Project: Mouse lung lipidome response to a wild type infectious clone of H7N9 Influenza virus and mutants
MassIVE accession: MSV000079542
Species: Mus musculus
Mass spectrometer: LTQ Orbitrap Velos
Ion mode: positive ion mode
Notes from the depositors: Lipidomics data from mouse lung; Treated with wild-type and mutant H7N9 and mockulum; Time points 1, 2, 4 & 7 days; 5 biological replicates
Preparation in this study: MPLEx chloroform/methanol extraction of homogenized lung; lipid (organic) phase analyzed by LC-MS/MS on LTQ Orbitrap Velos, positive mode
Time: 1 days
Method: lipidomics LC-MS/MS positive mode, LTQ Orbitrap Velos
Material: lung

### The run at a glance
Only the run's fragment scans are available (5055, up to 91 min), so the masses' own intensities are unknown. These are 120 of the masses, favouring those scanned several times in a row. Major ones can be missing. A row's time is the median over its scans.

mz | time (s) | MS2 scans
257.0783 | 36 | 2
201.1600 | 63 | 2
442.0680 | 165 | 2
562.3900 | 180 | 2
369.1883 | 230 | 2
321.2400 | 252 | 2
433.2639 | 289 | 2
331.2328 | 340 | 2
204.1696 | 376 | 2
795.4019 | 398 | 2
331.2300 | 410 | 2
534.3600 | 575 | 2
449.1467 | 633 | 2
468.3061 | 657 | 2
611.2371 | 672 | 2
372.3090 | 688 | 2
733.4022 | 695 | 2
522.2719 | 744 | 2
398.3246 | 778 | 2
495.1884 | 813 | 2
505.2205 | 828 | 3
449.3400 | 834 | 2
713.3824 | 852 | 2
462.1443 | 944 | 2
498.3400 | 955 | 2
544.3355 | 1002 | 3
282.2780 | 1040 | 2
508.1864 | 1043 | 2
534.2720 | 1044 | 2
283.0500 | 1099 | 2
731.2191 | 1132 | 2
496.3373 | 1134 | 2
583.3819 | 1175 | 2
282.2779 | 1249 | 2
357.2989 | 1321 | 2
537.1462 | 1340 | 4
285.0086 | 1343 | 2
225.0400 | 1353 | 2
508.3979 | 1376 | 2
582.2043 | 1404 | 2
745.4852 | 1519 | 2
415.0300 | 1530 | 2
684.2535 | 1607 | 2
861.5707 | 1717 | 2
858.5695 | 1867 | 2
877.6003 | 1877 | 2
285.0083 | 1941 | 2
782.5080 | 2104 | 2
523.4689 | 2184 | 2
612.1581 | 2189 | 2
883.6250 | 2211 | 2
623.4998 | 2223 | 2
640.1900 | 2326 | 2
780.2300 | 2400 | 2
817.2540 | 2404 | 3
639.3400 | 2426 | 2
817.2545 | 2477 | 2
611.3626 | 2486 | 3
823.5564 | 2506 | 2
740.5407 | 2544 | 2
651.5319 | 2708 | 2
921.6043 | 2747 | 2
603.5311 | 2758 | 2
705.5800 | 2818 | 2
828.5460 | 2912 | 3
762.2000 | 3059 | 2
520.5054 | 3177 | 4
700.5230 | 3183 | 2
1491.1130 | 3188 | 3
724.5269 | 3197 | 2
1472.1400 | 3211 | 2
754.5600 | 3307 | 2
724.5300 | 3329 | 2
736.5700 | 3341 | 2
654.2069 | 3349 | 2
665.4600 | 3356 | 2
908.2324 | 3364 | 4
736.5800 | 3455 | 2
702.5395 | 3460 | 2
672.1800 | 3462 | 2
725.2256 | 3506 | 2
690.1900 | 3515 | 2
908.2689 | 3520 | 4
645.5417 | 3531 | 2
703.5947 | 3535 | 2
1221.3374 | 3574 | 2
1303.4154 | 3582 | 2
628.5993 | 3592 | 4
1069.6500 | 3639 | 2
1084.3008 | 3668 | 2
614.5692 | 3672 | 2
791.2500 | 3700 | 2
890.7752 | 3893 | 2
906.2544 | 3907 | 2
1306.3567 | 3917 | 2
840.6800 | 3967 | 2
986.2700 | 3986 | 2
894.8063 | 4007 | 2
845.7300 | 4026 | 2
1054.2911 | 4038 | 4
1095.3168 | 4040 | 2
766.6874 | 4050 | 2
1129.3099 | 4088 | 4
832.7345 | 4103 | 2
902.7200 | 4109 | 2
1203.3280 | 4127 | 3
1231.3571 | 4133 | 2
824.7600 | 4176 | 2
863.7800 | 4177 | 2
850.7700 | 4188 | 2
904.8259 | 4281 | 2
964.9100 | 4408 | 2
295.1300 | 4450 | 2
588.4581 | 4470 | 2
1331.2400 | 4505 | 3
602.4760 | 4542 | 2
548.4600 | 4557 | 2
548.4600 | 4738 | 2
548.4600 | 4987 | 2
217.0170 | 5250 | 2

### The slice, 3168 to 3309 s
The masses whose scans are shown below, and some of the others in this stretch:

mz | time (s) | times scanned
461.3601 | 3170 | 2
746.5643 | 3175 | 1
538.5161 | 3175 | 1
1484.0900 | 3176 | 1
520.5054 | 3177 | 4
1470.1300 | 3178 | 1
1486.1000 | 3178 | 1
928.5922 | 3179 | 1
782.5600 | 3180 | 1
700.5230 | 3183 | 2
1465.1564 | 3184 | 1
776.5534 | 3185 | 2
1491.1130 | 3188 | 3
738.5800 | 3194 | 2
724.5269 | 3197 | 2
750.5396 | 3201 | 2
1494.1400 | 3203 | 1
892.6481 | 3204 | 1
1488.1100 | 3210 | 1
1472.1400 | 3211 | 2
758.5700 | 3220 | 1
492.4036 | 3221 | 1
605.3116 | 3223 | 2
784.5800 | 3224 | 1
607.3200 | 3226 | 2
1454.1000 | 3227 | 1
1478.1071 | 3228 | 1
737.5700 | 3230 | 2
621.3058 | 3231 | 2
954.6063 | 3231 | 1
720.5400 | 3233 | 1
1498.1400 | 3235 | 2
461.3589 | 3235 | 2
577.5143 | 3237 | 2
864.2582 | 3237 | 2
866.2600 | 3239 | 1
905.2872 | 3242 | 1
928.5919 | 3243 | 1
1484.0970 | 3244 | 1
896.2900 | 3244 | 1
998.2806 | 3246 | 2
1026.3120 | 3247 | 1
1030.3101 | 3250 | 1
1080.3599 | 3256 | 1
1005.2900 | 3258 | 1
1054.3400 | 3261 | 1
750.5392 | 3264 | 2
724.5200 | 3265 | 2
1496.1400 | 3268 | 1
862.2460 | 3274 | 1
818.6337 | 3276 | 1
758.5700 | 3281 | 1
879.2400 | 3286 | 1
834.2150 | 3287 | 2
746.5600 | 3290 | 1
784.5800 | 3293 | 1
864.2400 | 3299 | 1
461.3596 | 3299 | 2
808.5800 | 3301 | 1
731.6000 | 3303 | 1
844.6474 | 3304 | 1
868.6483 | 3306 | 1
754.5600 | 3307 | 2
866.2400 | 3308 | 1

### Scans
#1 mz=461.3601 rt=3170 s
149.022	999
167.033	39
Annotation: Best ion formula, uncertain: C29H49O4+. Confidence 0.77. Class: Benzene and substituted derivatives.
Peak formulas, by exact mass:
- 149.022 = C8H5O3+
Structure candidates for C29H48O4 [M+H]+, most likely first:
- 1-O-decyl 2-O-undecyl benzene-1,2-dicarboxylate, CCCCCCCCCCCOC(=O)c1ccccc1C(=O)OCCCCCCCCCC (13%)
- 1-O-decyl 2-O-(9-methyldecyl) benzene-1,2-dicarboxylate, CCCCCCCCCCOC(=O)c1ccccc1C(=O)OCCCCCCCCC(C)C (6%)
- 2-O-heptan-2-yl 1-O-tetradecyl benzene-1,2-dicarboxylate, CCCCCCCCCCCCCCOC(=O)c1ccccc1C(=O)OC(C)CCCCC (5%)
- 1-O-hexadecyl 2-O-(3-methylbutyl) benzene-1,2-dicarboxylate, CCCCCCCCCCCCCCCCOC(=O)c1ccccc1C(=O)OCCC(C)C (4%)
- CCCCCCCCCCCCCOC(=O)c1ccccc1C(=O)OC(C)CCCC(C)C (3%)
- something else (69%)

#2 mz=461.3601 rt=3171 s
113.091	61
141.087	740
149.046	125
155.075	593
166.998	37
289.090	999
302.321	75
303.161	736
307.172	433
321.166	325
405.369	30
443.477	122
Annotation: Best ion formula, uncertain: C29H49O4+. A better scan would help confirm this. Much of the strong signal is not assigned to this ion.

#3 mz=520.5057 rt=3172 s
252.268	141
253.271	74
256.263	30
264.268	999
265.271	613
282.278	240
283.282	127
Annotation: Fragments are those of a ceramide. Mass fits Cer 18:1;O2/16:0, C34H67NO3, as [M+H-H2O]+.
Peak formulas, by exact mass:
- 252.268 = C17H34N+
- 264.268 = C18H34N+
- 282.278 = C18H36NO+

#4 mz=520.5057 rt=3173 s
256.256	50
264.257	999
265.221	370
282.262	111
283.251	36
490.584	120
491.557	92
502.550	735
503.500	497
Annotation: The ion is C34H66NO2+. A better scan would help confirm this. Much of the strong signal is not assigned to this ion.

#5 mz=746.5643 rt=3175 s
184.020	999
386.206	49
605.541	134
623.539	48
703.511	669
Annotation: Best ion formula, uncertain: C41H81NO8P+. A better scan would help confirm this.

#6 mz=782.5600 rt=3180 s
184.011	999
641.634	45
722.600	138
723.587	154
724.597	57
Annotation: Best ion formula, uncertain: C44H81NO8P+. Much of the strong signal is not assigned to this ion.

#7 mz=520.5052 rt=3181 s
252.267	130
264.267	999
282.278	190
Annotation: Cer 18:1;O2/16:0, C34H67NO3, [M+H-H2O]+; ceramide by its class-specific fragments.
Peak formulas, by exact mass:
- 252.267 = C17H34N+
- 264.267 = C18H34N+
- 282.278 = C18H36NO+

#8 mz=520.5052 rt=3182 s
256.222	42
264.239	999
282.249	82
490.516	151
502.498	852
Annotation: The ion is C34H66NO2+. A better scan would help confirm this. Much of the strong signal is not assigned to this ion.

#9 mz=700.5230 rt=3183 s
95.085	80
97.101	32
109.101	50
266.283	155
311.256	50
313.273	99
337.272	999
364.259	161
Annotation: C39H74NO7P, seen as [M+H]+: PE O-34:3. (ether phosphatidylethanolamine).
Peak formulas, by exact mass:
- 95.085 = C7H11+
- 97.101 = C7H13+
- 109.101 = C8H13+
- 266.283 = C18H36N+
- 311.256 = C19H35O3+
- 313.273 = C19H37O3+
- 337.272 = C21H37O3+
- 364.259 = C18H39NO4P+

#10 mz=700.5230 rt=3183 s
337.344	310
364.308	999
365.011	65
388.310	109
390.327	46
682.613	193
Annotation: The ion is C39H75NO7P+. A better scan would help confirm this. Confidence 0.97.
Peak formulas, by exact mass:
- 337.344 = C23H45O+

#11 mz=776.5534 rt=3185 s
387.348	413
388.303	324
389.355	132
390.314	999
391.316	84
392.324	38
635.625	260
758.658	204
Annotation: The ion is C45H79NO7P+. Confidence 0.98. Class: Glycerophospholipids. A better scan would help confirm this.
Peak formulas, by exact mass:
- 387.348 = C26H45NO+•

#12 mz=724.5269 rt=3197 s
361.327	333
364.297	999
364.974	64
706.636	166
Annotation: The ion is C41H75NO7P+. A better scan would help confirm this. Confidence 0.98.

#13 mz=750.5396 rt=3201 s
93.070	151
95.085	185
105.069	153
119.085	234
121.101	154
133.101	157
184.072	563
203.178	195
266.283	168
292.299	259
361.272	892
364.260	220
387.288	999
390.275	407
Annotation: The ion is C43H77NO7P+. Confidence 1.00. Class: Glycerophospholipids.
Peak formulas, by exact mass:
- 93.070 = C7H9+
- 95.085 = C7H11+
- 105.069 = C8H9+
- 119.085 = C9H11+
- 121.101 = C9H13+
- 133.101 = C10H13+
- 184.072 = C5H15NO4P+
- 203.178 = C15H23+
- 266.283 = C18H36N+
- 292.299 = C20H38N+
- 361.272 = C23H37O3+
- 364.260 = C18H39NO4P+
- 387.288 = C25H39O3+
- 390.275 = C20H41NO4P+

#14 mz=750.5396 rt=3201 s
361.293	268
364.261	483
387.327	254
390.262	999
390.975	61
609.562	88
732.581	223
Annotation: Best ion formula, uncertain: C43H77NO7P+. Confidence 0.80.
Peak formulas, by exact mass:
- 390.262 = C23H36NO4+
- 609.562 = C42H73O2+

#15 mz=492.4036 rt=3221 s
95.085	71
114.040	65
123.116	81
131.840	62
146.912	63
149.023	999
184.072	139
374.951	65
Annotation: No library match. No confident formula. Small ions: 123.116 C9H15+, 95.085 C7H11+.

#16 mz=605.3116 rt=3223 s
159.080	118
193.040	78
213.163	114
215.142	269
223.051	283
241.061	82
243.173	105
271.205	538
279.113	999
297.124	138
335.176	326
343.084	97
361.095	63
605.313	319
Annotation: Level 2: Bis (2,4-di-tert-butylphenyl) pentaerythritol diphosphite | C33H50O6P2 | [M+H]+ | CC(C)(C)c1ccc(OP2OCC3(CO2)COP(Oc2ccc(C(C)(C)C)cc2C(C)(C)C)OC3)c(C(C)(C)C)c1.
Peak formulas, by exact mass:
- 159.080 = C11H11O+
- 213.163 = C16H21+
- 215.142 = C15H19O+
- 223.051 = C11H12O3P+
- 243.173 = C17H23O+
- 271.205 = C19H27O+
- 279.113 = C15H20O3P+
- 335.176 = C19H28O3P+
- 605.313 = C33H51O6P2+ (precursor)

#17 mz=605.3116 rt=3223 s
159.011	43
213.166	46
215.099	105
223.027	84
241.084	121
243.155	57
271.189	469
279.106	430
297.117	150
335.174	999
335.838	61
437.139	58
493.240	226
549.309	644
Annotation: [M+H]+ of C33H50O6P2, probably Bis (2,4-di-tert-butylphenyl) pentaerythritol diphosphite, CC(C)(C)c1ccc(OP2OCC3(CO2)COP(Oc2ccc(C(C)(C)C)cc2C(C)(C)C)OC3)c(C(C)(C)C)c1. A better scan would help confirm this. Confidence 0.73.
Peak formulas, by exact mass:
- 223.027 = C7H13O4P2+
- 241.084 = C15H13O3+
- 335.174 = C12H33O6P2+
Structure candidates for C33H50O6P2 [M+H]+, most likely first:
- Bis (2,4-di-tert-butylphenyl) pentaerythritol diphosphite, CC(C)(C)c1ccc(OP2OCC3(CO2)COP(Oc2ccc(C(C)(C)C)cc2C(C)(C)C)OC3)c(C(C)(C)C)c1 (73%)
- something else (27%)

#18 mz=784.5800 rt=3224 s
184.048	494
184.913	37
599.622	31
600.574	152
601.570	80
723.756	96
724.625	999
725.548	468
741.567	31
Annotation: Best ion formula, uncertain: C44H83NO8P+. Much of the strong signal is not assigned to this ion.

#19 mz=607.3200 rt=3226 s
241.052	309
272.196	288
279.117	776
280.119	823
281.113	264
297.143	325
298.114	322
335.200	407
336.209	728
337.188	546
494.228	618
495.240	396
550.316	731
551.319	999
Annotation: Best ion formula, uncertain: C33H51O6P2+. What was isolated is the M+2 isotope of that ion.

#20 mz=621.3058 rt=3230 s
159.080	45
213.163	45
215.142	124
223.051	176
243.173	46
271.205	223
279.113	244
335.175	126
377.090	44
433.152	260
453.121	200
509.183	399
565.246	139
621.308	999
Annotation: Ion C33H51O7P2+, likely [M+H]+ of C33H50O7P2; structure open. Confidence 0.96. Class: Benzene and substituted derivatives.
Peak formulas, by exact mass:
- 159.080 = C11H11O+
- 213.163 = C16H21+
- 215.142 = C15H19O+
- 223.051 = C11H12O3P+
- 243.173 = C17H23O+
- 271.205 = C19H27O+
- 279.113 = C15H20O3P+
- 335.175 = C19H28O3P+
- 377.090 = C15H23O7P2+
- 433.152 = C19H31O7P2+
- 453.121 = C21H27O7P2+
- 509.183 = C25H35O7P2+
- 565.246 = C29H43O7P2+ (C4H8 lost)
- 621.308 = C33H51O7P2+ (precursor)

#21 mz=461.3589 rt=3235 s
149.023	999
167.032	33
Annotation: Best ion formula, uncertain: C29H49O4+. Confidence 0.66. Class: Benzene and substituted derivatives.
Peak formulas, by exact mass:
- 149.023 = C8H5O3+
Structure candidates for C29H48O4 [M+H]+, most likely first:
- 1-O-decyl 2-O-undecyl benzene-1,2-dicarboxylate, CCCCCCCCCCCOC(=O)c1ccccc1C(=O)OCCCCCCCCCC (20%)
- 1-O-decyl 2-O-(9-methyldecyl) benzene-1,2-dicarboxylate, CCCCCCCCCCOC(=O)c1ccccc1C(=O)OCCCCCCCCC(C)C (6%)
- 2-O-heptan-2-yl 1-O-tetradecyl benzene-1,2-dicarboxylate, CCCCCCCCCCCCCCOC(=O)c1ccccc1C(=O)OC(C)CCCCC (4%)
- 1-O-hexadecyl 2-O-(3-methylbutyl) benzene-1,2-dicarboxylate, CCCCCCCCCCCCCCCCOC(=O)c1ccccc1C(=O)OCCC(C)C (3%)
- 1-O-octyl 2-O-tridecyl benzene-1,2-dicarboxylate, CCCCCCCCCCCCCOC(=O)c1ccccc1C(=O)OCCCCCCCC (3%)
- something else (64%)

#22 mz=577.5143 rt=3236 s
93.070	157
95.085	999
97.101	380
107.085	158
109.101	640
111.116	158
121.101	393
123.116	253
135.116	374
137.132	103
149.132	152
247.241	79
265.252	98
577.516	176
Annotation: The ion is C37H69O4+. Confidence 1.00. Class: Glycerolipids.
Peak formulas, by exact mass:
- 93.070 = C7H9+
- 95.085 = C7H11+
- 97.101 = C7H13+
- 107.085 = C8H11+
- 109.101 = C8H13+
- 111.116 = C8H15+
- 121.101 = C9H13+
- 123.116 = C9H15+
- 135.116 = C10H15+
- 137.132 = C10H17+
- 149.132 = C11H17+
- 247.241 = C18H31+
- 265.252 = C18H33O+
- 577.516 = C37H69O4+ (precursor)

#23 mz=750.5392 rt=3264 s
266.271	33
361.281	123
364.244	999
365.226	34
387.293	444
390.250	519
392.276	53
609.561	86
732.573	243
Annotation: Best ion formula, uncertain: C43H77NO7P+.

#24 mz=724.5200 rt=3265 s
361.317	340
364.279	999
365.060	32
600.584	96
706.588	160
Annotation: The ion is C41H75NO7P+. A better scan would help confirm this.

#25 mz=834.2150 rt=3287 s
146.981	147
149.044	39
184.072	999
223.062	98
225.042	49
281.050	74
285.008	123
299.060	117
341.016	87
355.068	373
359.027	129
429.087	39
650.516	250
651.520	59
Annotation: Reads as siloxane background ion. A better scan would help confirm this. Confidence 0.93.

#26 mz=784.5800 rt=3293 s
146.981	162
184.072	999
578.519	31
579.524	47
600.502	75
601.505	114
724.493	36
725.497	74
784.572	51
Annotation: [M+H]+ of PC 36:3, C44H82NO8P. Confidence 0.96.
Peak formulas, by exact mass:
- 184.072 = C5H15NO4P+

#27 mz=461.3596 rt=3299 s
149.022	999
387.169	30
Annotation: Ion C29H49O4+, likely [M+H]+ of C29H48O4; structure open. Confidence 0.91. Class: Benzene and substituted derivatives.
Peak formulas, by exact mass:
- 149.022 = C8H5O3+
Structure candidates for C29H48O4 [M+H]+, most likely first:
- 1-O-decyl 2-O-undecyl benzene-1,2-dicarboxylate, CCCCCCCCCCCOC(=O)c1ccccc1C(=O)OCCCCCCCCCC (16%)
- 2-henicosoxycarbonylbenzoic acid, CCCCCCCCCCCCCCCCCCCCCOC(=O)c1ccccc1C(=O)O (10%)
- 2-O-heptan-2-yl 1-O-tetradecyl benzene-1,2-dicarboxylate, CCCCCCCCCCCCCCOC(=O)c1ccccc1C(=O)OC(C)CCCCC (3%)
- something else (71%)

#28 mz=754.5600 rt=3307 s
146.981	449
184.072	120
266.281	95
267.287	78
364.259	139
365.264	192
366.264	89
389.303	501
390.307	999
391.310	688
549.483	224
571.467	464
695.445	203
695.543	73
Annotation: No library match. No confident formula.

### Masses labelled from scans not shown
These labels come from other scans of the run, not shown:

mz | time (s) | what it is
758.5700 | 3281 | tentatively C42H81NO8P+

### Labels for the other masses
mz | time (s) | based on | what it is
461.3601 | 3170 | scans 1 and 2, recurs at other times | tentatively C29H49O4+ (perhaps background, or a peak's tail)
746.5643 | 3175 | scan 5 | tentatively C41H81NO8P+
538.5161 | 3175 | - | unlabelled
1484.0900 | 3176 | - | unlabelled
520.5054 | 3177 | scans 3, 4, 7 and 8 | Cer 18:1;O2/16:0, C34H67NO3 [M+H-H2O]+
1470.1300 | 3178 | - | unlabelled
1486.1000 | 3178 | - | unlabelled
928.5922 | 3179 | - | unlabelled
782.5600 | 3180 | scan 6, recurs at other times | tentatively C44H81NO8P+ (the spectrum may be mixed) (perhaps background, or a peak's tail)
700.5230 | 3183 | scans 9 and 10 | putatively PE O-34:3, C39H74NO7P [M+H]+
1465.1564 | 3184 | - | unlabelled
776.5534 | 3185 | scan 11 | probably C45H79NO7P+
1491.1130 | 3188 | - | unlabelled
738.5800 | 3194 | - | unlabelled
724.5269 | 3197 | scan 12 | probably C41H75NO7P+
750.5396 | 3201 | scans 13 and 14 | C43H77NO7P+
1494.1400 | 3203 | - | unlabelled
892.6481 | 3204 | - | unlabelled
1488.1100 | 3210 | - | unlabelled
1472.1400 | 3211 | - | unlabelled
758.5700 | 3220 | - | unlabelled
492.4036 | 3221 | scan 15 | unlabelled
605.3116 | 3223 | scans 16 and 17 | putatively Bis (2,4-di-tert-butylphenyl) pentaerythritol diphosphite, C33H50O6P2 [M+H]+, usually a lab contaminant
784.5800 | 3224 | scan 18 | tentatively C44H83NO8P+ (the spectrum may be mixed)
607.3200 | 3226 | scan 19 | perhaps an isotope peak of C33H51O6P2+
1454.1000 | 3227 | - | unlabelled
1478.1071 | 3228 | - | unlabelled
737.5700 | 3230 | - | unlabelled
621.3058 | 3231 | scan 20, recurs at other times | probably C33H50O7P2 [M+H]+ (perhaps background, or a peak's tail)
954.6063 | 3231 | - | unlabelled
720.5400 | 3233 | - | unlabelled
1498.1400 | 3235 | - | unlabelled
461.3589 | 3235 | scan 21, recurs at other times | tentatively C29H49O4+ (perhaps background, or a peak's tail)
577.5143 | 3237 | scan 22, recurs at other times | C37H69O4+ (perhaps background, or a peak's tail)
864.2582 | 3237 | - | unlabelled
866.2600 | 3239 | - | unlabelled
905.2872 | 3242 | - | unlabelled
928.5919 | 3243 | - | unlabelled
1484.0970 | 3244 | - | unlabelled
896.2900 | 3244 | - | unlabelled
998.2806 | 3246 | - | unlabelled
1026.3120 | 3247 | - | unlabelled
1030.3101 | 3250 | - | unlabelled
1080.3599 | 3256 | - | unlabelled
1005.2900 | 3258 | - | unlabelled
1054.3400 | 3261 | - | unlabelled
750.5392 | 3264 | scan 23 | tentatively C43H77NO7P+
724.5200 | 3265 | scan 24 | probably C41H75NO7P+
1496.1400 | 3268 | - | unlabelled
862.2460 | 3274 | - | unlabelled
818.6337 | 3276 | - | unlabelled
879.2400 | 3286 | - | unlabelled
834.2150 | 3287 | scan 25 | probably a siloxane background ion
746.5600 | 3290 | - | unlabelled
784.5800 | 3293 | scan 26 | PC 36:3, C44H82NO8P [M+H]+
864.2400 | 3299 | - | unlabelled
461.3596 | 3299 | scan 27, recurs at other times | probably C29H48O4 [M+H]+ (perhaps background, or a peak's tail)
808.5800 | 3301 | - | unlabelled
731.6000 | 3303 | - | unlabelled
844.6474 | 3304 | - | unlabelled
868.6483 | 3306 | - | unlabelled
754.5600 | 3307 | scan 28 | unlabelled
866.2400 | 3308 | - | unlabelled